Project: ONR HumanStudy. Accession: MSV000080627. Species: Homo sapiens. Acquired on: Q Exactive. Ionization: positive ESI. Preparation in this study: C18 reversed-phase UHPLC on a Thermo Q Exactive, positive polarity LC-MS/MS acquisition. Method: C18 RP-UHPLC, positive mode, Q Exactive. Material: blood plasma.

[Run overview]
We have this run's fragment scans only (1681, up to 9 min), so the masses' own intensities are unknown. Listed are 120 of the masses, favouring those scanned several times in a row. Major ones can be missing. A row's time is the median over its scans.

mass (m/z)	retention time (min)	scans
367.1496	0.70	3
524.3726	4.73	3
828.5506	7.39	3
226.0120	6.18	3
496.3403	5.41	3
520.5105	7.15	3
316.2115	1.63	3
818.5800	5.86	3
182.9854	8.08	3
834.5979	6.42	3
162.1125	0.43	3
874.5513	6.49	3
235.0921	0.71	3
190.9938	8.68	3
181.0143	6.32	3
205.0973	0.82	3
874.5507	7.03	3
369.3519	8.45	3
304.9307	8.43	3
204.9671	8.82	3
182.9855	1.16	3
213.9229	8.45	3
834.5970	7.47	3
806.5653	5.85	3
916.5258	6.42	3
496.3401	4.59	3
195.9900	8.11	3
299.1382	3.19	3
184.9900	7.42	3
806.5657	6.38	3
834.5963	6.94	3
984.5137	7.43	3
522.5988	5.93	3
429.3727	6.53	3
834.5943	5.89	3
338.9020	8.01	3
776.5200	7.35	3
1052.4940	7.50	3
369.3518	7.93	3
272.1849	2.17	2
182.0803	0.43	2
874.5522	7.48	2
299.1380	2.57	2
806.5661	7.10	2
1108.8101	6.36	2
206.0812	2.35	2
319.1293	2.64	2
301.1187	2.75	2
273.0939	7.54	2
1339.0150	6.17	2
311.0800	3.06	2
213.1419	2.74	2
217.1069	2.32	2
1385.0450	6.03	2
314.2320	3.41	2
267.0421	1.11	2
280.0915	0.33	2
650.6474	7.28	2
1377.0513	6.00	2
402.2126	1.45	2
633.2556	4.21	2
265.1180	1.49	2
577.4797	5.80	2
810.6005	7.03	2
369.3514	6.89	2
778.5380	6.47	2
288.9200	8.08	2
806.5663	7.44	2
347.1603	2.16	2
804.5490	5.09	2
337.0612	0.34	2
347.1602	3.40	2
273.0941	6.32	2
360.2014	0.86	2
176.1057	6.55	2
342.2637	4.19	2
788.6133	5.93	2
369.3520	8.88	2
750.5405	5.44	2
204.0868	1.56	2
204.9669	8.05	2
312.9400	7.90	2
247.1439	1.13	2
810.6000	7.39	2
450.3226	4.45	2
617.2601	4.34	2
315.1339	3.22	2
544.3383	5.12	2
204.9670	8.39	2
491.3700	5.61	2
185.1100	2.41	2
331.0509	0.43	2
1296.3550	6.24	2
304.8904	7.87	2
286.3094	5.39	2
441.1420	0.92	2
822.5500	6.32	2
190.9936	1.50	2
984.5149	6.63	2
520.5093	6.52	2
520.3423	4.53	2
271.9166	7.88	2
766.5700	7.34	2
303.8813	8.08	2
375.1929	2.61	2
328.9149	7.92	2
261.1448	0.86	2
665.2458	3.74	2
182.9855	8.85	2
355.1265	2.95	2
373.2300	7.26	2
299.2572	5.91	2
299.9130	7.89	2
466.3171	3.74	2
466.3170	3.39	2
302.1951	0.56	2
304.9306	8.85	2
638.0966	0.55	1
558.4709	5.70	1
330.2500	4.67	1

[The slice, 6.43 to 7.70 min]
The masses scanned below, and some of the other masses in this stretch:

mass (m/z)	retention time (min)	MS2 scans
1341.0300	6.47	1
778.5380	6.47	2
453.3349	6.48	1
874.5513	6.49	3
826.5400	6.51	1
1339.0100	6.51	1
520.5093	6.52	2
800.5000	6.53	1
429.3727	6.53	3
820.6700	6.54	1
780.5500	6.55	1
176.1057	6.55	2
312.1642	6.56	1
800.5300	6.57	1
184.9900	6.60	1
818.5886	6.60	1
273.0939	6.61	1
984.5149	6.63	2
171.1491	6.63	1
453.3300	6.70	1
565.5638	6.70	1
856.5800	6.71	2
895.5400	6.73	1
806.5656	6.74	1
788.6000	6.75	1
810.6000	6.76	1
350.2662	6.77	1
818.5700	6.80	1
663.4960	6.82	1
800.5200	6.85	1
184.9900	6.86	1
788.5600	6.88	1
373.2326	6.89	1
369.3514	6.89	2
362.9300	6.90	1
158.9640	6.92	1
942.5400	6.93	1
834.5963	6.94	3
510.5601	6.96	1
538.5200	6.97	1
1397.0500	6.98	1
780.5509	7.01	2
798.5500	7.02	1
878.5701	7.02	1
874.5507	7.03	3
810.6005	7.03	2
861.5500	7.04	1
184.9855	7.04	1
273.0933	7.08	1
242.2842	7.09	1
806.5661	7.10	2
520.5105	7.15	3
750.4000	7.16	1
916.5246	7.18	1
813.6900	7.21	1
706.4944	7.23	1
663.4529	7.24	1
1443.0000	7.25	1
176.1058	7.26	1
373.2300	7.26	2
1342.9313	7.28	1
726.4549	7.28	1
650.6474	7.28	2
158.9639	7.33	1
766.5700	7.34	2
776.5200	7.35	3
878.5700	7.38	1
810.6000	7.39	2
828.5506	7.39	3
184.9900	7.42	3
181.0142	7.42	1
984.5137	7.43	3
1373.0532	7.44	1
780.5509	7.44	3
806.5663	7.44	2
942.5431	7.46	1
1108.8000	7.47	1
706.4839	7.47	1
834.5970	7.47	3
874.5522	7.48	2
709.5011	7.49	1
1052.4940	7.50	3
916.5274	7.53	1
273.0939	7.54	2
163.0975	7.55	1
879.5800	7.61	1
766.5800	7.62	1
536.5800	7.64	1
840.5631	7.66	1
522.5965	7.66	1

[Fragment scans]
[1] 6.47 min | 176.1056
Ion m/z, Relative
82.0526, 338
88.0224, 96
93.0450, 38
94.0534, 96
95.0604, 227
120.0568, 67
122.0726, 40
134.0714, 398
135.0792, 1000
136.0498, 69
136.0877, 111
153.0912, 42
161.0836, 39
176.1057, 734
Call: Ion formula probably C11H14NO+. A better scan would help confirm this.

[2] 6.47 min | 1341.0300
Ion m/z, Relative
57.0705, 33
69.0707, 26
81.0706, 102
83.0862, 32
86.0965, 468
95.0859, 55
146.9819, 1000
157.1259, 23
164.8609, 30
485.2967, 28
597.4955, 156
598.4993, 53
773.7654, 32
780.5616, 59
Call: Low-mass fragments fit 95.0859 C7H11+, 86.0965 C5H12N+, 81.0706 C6H9+. Often a marker: 86.0965 (leucine or isoleucine immonium); isomers are possible. Formula: undetermined. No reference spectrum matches.

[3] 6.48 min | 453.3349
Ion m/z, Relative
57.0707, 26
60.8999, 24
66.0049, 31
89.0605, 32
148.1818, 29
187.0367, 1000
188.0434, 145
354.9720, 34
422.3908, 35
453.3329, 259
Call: Ion formula probably C30H45O3+. A better scan would help confirm this. Much of the strong signal is not assigned to this ion.

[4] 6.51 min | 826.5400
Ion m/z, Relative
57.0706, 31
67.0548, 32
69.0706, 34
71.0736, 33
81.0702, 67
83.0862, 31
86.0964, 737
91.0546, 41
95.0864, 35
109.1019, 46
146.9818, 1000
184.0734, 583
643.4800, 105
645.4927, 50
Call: Low-mass fragments fit 86.0964 C5H12N+, 81.0702 C6H9+. Formula: undetermined. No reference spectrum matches.

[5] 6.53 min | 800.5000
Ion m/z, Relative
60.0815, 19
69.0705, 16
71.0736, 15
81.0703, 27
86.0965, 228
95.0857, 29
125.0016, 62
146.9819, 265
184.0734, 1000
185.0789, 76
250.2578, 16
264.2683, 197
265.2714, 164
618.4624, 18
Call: Ion formula C42H75NO11P+; adduct and structure open.
Peak assignments: 264.2683: C18H34N+ | 184.0734: C5H15NO4P+ | 86.0965: C5H12N+

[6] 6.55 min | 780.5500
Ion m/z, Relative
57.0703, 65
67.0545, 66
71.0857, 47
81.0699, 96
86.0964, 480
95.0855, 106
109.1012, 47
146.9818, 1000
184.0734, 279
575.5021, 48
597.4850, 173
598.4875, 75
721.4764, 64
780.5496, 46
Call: C42H80NNaO8P+; most likely C42H80NO8P as [M+Na]+. No structure assigned. Class: Glycerophospholipids.
Peak assignments: 780.5496: precursor | 721.4764: C39H71NaO8P+ (C3H9N lost) | 146.9818: C2H5NaO4P+ | 109.1012: C8H13+ | 95.0855: C7H11+ | 86.0964: C5H12N+ | 81.0699: C6H9+ | 71.0857: C5H11+ | 67.0545: C5H7+ | 57.0703: C4H9+

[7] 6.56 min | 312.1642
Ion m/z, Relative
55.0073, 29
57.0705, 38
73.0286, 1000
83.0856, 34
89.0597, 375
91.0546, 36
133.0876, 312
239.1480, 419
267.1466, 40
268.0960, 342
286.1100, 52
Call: Ion formula probably C12H26NO8+.
Peak assignments: 239.1480: C10H23O6+ (C2H3NO2 lost) | 89.0597: C4H9O2+ | 73.0286: C3H5O2+

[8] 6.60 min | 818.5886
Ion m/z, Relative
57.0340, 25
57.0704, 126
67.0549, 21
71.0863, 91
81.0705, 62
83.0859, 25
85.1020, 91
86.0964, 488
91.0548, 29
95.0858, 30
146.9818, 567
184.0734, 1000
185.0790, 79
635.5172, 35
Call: A weak lead: PC 36:2;O2, C44H84NO10P, [M+H]+.
Peak assignments: 184.0734: C5H15NO4P+ | 86.0964: C5H12N+ | 85.1020: C6H13+ | 81.0705: C6H9+ | 71.0863: C5H11+ | 57.0704: C4H9+

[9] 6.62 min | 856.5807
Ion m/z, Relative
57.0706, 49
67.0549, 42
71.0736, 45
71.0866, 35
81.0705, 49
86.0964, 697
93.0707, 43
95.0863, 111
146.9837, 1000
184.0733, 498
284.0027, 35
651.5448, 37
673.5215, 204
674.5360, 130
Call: [M+Na]+ of PC 40:6, C48H84NO8P.
Peak assignments: 673.5215: C45H69O4+ | 146.9837: C4H4O4P+ | 95.0863: C7H11+ | 93.0707: C7H9+ | 86.0964: C5H12N+ | 81.0705: C6H9+ | 67.0549: C5H7+ | 57.0706: C4H9+

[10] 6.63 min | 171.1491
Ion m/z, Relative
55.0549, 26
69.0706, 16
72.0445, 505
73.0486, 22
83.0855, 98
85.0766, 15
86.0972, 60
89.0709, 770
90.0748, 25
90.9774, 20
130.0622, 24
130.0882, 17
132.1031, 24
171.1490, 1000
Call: C9H19N2O+; most likely C9H18N2O as [M+H]+. No structure assigned.
Ranked candidates for C9H18N2O [M+H]+: 3-Cyclohexyl-1,1-dimethylurea, CN(C)C(=O)NC1CCCCC1 0.28 | other 0.72
Peak assignments: 171.1490: precursor | 89.0709: C3H9N2O+ (C6H10 lost) | 86.0972: C5H12N+ (C4H7NO lost) | 83.0855: C6H11+ (C3H8N2O lost) | 72.0445: C3H6NO+ (C6H13N lost)

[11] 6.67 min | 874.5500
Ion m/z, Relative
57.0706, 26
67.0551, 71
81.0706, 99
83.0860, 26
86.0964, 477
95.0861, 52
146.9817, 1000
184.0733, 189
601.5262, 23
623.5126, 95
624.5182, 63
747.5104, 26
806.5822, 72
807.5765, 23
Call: Low-mass fragments fit 95.0861 C7H11+, 86.0964 C5H12N+, 81.0706 C6H9+, 67.0551 C5H7+. Formula: undetermined. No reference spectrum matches.

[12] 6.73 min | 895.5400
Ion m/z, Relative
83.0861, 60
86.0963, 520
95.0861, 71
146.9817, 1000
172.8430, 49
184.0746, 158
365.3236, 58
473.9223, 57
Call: Low-mass fragments fit 95.0861 C7H11+, 86.0963 C5H12N+, 83.0861 C6H11+. Formula: undetermined. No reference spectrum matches.

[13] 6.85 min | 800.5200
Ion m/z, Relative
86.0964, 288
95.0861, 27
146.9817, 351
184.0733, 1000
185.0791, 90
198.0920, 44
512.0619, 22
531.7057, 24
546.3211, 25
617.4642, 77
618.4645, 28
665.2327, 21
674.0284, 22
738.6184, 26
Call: Ion formula probably C44H76NNaO8P+.
Peak assignments: 617.4642: C36H67NaO4P+ | 198.0920: C13H12NO+ | 146.9817: C2H5NaO4P+ | 86.0964: C5H12N+

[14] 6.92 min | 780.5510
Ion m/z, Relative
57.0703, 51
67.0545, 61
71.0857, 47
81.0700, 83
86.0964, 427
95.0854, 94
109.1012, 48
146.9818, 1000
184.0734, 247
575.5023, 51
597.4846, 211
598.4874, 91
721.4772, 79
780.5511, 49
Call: C42H80NNaO8P+; most likely C42H80NO8P as [M+Na]+. No structure assigned. Class: Glycerophospholipids.
Peak assignments: 780.5511: precursor | 721.4772: C39H71NaO8P+ (C3H9N lost) | 146.9818: C2H5NaO4P+ | 109.1012: C8H13+ | 95.0854: C7H11+ | 86.0964: C5H12N+ | 81.0700: C6H9+ | 71.0857: C5H11+ | 67.0545: C5H7+ | 57.0703: C4H9+

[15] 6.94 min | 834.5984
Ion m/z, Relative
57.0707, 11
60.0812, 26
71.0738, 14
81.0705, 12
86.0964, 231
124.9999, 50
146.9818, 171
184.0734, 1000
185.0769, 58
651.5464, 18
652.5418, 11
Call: [M+H]+ of PC 40:6, C48H84NO8P.
Peak assignments: 184.0734: C5H15NO4P+ | 124.9999: C2H6O4P+ | 86.0964: C5H12N+

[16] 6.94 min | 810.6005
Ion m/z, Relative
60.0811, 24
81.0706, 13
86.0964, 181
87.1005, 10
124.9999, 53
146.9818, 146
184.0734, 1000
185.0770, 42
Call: C46H85NO8P+; most likely C46H84NO8P as [M+H]+. No structure assigned.
Peak assignments: 184.0734: C5H15NO4P+ | 124.9999: C2H6O4P+ | 86.0964: C5H12N+

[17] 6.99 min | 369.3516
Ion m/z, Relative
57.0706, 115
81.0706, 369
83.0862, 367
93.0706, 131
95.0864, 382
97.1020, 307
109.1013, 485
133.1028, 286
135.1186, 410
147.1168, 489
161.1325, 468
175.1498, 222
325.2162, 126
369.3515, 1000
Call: Ion formula C27H45+; adduct and structure open.
Peak assignments: 369.3515: precursor | 161.1325: C12H17+ | 147.1168: C11H15+ | 109.1013: C8H13+ | 97.1020: C7H13+ | 95.0864: C7H11+ | 93.0706: C7H9+ | 83.0862: C6H11+ | 81.0706: C6H9+ | 57.0706: C4H9+

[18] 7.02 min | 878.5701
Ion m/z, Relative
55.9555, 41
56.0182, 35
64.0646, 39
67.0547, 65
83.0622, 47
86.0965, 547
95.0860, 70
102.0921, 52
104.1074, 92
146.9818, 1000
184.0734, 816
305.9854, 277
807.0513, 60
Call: Low-mass fragments fit 104.1074 C5H14NO+, 102.0921 C5H12NO+, 95.0860 C7H11+, 86.0965 C5H12N+, 67.0547 C5H7+. Formula: undetermined. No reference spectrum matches.

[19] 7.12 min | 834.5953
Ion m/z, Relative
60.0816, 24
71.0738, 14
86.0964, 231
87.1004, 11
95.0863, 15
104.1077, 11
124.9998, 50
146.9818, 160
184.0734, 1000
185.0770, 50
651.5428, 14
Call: [M+H]+ of PC 40:6, C48H84NO8P.
Peak assignments: 184.0734: C5H15NO4P+ | 124.9998: C2H6O4P+ | 86.0964: C5H12N+

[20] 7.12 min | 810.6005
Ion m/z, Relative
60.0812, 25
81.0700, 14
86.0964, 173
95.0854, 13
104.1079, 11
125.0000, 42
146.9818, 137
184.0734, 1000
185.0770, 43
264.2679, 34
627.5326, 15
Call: C46H85NO8P+; most likely C46H84NO8P as [M+H]+. No structure assigned.
Peak assignments: 184.0734: C5H15NO4P+ | 125.0000: C2H6O4P+ | 86.0964: C5H12N+

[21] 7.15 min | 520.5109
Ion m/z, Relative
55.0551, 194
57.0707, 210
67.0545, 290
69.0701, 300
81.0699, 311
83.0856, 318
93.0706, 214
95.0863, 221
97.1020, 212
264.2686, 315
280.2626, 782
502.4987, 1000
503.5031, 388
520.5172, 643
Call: Cer 18:1;O2/16:0, C34H67NO3, [M+H-H2O]+; ceramide by its class-specific fragments.
Peak assignments: 502.4987: C34H64NO+ (H2O lost) | 280.2626: C18H34NO+ | 264.2686: C18H34N+ | 97.1020: C7H13+ | 95.0863: C7H11+ | 93.0706: C7H9+ | 83.0856: C6H11+ | 81.0699: C6H9+ | 69.0701: C5H9+ | 67.0545: C5H7+ | 57.0707: C4H9+ | 55.0551: C4H7+

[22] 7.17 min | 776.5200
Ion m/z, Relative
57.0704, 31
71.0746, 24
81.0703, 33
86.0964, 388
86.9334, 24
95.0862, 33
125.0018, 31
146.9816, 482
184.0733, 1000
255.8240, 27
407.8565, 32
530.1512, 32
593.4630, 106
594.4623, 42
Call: Ion formula C42H76NNaO8P+; adduct and structure open.
Peak assignments: 146.9816: C2H5NaO4P+ | 86.0964: C5H12N+

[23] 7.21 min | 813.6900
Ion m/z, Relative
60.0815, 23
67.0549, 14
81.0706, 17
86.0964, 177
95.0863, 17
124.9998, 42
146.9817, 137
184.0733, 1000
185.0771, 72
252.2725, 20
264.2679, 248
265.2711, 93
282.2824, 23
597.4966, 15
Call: C47H94N2O6P+; most likely C47H93N2O6P as [M+H]+. No structure assigned.
Peak assignments: 264.2679: C18H34N+ | 184.0733: C5H15NO4P+ | 124.9998: C2H6O4P+ | 86.0964: C5H12N+

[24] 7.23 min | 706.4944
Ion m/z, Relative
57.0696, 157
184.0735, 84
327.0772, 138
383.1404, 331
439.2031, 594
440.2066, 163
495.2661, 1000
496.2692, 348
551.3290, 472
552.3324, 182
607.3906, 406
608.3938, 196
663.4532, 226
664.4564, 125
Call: Low-mass fragments fit 57.0696 C4H9+. Tentative formulas, best first: C37H74NO7P2+, score 0.21. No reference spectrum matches.

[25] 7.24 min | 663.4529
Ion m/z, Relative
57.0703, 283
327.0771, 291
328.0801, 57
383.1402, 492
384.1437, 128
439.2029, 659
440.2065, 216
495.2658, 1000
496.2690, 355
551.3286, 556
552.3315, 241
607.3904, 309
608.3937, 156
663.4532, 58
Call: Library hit: Tris(2,4-di-tert-butylphenyl)phosphate; C42H63O4P; [M+H]+; P(=O)(Oc1ccc(C(C)(C)C)cc1C(C)(C)C)(Oc1ccc(C(C)(C)C)cc1C(C)(C)C)Oc1ccc(C(C)(C)C)cc1C(C)(C)C.
Peak assignments: 663.4532: precursor | 607.3904: C38H56O4P+ (C4H8 lost) | 551.3286: C34H48O4P+ | 495.2658: C30H40O4P+ | 439.2029: C26H32O4P+ | 383.1402: C22H24O4P+ | 327.0771: C18H16O4P+

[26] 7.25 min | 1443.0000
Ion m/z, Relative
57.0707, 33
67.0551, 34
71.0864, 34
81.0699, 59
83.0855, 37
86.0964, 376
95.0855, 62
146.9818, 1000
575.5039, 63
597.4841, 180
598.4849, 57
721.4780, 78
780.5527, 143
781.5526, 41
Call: Low-mass fragments fit 95.0855 C7H11+, 86.0964 C5H12N+, 81.0699 C6H9+. Formula: undetermined. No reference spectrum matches.

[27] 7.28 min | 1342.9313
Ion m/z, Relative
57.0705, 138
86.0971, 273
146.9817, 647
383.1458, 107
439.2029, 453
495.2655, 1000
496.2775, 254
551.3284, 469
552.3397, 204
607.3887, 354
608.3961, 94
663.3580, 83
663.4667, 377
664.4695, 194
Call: Comes out with scan 25, and the two masses fit one molecule, C42H63O4P, as [M+H]+ there and [2M+NH4]+ here. The ion is then C84H130NO8P2+.

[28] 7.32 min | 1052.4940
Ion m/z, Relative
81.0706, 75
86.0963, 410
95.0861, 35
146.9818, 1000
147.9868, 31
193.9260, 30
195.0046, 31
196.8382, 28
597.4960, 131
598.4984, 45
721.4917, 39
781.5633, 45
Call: Low-mass fragments fit 86.0963 C5H12N+, 81.0706 C6H9+. Often a marker: 86.0963 (leucine or isoleucine immonium); isomers are possible. Formula: undetermined. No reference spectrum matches.

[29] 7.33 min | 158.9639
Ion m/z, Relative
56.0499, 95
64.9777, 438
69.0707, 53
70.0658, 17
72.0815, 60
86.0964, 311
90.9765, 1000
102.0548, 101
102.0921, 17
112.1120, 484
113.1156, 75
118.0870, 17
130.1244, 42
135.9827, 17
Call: Formula: undetermined. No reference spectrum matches.

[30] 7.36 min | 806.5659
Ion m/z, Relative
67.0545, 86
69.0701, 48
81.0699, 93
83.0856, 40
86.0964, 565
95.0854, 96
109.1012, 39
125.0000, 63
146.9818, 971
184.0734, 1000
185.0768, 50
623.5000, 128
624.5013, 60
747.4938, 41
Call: Ion formula probably C44H82NNaO8P+. Class: Glycerophospholipids.
Peak assignments: 747.4938: C41H73NaO8P+ (C3H9N lost) | 146.9818: C2H5NaO4P+ | 95.0854: C7H11+ | 86.0964: C5H12N+ | 81.0699: C6H9+ | 69.0701: C5H9+ | 67.0545: C5H7+

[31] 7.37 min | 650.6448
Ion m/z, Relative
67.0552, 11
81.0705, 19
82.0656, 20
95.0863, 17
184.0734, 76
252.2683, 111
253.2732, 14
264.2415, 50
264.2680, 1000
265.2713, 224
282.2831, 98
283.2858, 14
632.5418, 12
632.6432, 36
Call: A weak lead: Cer 42:1;O2, C42H83NO3, [M+H]+.
Peak assignments: 264.2680: C18H34N+ | 252.2683: C17H34N+

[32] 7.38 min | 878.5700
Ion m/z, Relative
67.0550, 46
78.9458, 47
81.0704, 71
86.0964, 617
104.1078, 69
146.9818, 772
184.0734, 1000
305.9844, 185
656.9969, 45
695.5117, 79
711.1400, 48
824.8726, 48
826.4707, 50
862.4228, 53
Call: Low-mass fragments fit 104.1078 C5H14NO+, 86.0964 C5H12N+, 81.0704 C6H9+. Formula: undetermined. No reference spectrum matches.

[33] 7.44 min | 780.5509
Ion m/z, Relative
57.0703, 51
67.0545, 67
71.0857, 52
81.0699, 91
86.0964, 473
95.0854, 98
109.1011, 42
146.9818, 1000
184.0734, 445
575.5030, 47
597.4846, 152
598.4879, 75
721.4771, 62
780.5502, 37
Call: C42H80NNaO8P+; most likely C42H80NO8P as [M+Na]+. No structure assigned. Class: Glycerophospholipids.
Peak assignments: 780.5502: precursor | 721.4771: C39H71NaO8P+ (C3H9N lost) | 146.9818: C2H5NaO4P+ | 109.1011: C8H13+ | 95.0854: C7H11+ | 86.0964: C5H12N+ | 81.0699: C6H9+ | 71.0857: C5H11+ | 67.0545: C5H7+ | 57.0703: C4H9+

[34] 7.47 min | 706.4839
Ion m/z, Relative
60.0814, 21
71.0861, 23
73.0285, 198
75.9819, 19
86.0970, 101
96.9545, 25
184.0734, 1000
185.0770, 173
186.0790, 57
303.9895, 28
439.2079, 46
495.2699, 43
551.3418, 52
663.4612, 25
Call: ether phosphatidylcholine; PC O-32:7; C40H68NO7P; [M+H]+.
Peak assignments: 184.0734: C5H15NO4P+ | 86.0970: C5H12N+ | 73.0285: C3H5O2+

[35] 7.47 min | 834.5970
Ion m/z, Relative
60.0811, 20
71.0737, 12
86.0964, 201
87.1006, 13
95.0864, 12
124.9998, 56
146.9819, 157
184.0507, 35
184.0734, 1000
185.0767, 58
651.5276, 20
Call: [M+H]+ of PC 40:6, C48H84NO8P.
Peak assignments: 184.0734: C5H15NO4P+ | 124.9998: C2H6O4P+ | 86.0964: C5H12N+

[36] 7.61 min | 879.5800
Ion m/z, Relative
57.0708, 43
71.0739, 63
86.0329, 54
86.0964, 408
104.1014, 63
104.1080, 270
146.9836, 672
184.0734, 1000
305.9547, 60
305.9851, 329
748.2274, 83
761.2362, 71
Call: Low-mass fragments fit 104.1080 C5H14NO+, 86.0964 C5H12N+. Often a marker: 104.1080 (choline); isomers are possible. Formula: undetermined. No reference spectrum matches.

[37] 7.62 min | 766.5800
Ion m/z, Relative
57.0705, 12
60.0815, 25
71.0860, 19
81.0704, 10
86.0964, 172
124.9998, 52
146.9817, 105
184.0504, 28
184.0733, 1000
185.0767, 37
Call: Ion formula C44H81NO7P+; adduct and structure open.
Peak assignments: 184.0733: C5H15NO4P+ | 124.9998: C2H6O4P+ | 86.0964: C5H12N+

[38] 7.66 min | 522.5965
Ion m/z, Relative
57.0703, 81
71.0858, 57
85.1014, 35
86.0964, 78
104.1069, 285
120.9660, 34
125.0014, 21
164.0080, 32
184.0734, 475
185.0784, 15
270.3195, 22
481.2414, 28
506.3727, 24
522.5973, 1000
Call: Low-mass fragments fit 104.1069 C5H14NO+, 86.0964 C5H12N+, 85.1014 C6H13+, 71.0858 C5H11+, 57.0703 C4H9+. Often a marker: 104.1069 (choline); isomers are possible. Formula: undetermined. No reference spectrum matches.

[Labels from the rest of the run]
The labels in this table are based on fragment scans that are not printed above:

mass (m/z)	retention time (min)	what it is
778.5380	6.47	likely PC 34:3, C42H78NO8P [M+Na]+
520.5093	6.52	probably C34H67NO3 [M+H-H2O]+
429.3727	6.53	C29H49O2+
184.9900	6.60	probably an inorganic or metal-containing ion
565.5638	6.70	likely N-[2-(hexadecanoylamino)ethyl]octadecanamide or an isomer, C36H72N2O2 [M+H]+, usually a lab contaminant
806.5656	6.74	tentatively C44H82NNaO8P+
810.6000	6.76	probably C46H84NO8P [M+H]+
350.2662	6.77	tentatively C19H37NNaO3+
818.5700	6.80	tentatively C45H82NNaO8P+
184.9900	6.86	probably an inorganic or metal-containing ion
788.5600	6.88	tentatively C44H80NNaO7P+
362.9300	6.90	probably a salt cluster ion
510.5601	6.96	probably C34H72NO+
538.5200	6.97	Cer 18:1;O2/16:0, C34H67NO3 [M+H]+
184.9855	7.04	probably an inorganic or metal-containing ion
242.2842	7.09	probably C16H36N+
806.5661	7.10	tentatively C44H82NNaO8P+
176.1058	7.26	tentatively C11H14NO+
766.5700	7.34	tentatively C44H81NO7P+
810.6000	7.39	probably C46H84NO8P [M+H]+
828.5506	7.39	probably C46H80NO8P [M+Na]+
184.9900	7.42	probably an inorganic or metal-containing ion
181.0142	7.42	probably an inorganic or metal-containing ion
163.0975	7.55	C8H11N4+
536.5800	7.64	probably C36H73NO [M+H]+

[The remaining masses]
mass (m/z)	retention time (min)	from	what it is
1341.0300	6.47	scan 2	unknown
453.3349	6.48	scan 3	tentatively C30H45O3+ (the spectrum may be mixed)
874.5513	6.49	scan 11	unknown
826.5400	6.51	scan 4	unknown
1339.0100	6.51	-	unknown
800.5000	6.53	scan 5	C42H75NO11P+
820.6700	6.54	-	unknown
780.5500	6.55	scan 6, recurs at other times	probably C42H80NO8P [M+Na]+ (perhaps background, or a peak's tail)
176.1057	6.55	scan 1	tentatively C11H14NO+
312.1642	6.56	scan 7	tentatively C12H26NO8+
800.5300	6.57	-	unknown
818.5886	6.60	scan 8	tentatively PC 36:2;O2, C44H84NO10P [M+H]+
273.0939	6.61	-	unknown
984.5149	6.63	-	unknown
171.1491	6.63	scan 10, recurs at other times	probably C9H18N2O [M+H]+ (perhaps background, or a peak's tail)
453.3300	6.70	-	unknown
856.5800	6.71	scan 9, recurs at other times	PC 40:6, C48H84NO8P [M+Na]+ (perhaps background, or a peak's tail)
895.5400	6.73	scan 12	unknown
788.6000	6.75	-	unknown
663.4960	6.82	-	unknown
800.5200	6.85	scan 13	tentatively C44H76NNaO8P+
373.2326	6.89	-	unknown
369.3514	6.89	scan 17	C27H45+
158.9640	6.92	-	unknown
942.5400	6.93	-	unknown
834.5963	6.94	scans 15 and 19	PC 40:6, C48H84NO8P [M+H]+
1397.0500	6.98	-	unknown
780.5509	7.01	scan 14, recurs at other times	probably C42H80NO8P [M+Na]+ (perhaps background, or a peak's tail)
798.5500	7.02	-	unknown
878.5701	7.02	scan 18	unknown
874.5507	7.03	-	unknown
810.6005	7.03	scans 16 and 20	probably C46H84NO8P [M+H]+
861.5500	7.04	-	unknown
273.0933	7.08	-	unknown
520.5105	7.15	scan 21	Cer 18:1;O2/16:0, C34H67NO3 [M+H-H2O]+
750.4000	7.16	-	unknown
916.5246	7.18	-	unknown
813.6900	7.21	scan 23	probably C47H93N2O6P [M+H]+
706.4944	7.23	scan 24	unknown
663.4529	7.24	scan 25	putatively Tris(2,4-di-tert-butylphenyl)phosphate, C42H63O4P [M+H]+, usually a lab contaminant
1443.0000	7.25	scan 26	unknown
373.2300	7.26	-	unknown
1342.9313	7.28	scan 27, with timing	probably [2M+NH4]+ of the molecule that gives 663.4529 (putatively Tris(2,4-di-tert-butylphenyl)phosphate), usually a lab contaminant
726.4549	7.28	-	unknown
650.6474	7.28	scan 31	tentatively Cer 42:1;O2, C42H83NO3 [M+H]+
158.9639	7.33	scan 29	unknown
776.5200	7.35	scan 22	C42H76NNaO8P+
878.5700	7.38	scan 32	unknown
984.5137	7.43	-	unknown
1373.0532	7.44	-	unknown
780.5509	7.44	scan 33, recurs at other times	probably C42H80NO8P [M+Na]+ (perhaps background, or a peak's tail)
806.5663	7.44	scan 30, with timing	tentatively C44H82NNaO8P+, though it may just be [M+H]+ of the molecule that gives 828.5506 (C46H80NO8P)
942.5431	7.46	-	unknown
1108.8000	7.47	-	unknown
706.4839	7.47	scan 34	PC O-32:7, C40H68NO7P [M+H]+
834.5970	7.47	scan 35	PC 40:6, C48H84NO8P [M+H]+
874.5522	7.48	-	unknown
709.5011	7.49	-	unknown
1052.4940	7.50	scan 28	unknown
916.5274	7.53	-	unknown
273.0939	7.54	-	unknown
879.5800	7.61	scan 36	unknown
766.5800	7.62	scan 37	C44H81NO7P+
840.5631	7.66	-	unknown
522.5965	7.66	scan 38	unknown

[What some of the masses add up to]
- At 7.24 min, 2 masses probably come from one molecule, putatively Tris(2,4-di-tert-butylphenyl)phosphate (C42H63O4P), usually a lab contaminant: 663.4529 [M+H]+ and 1342.9313 [2M+NH4]+.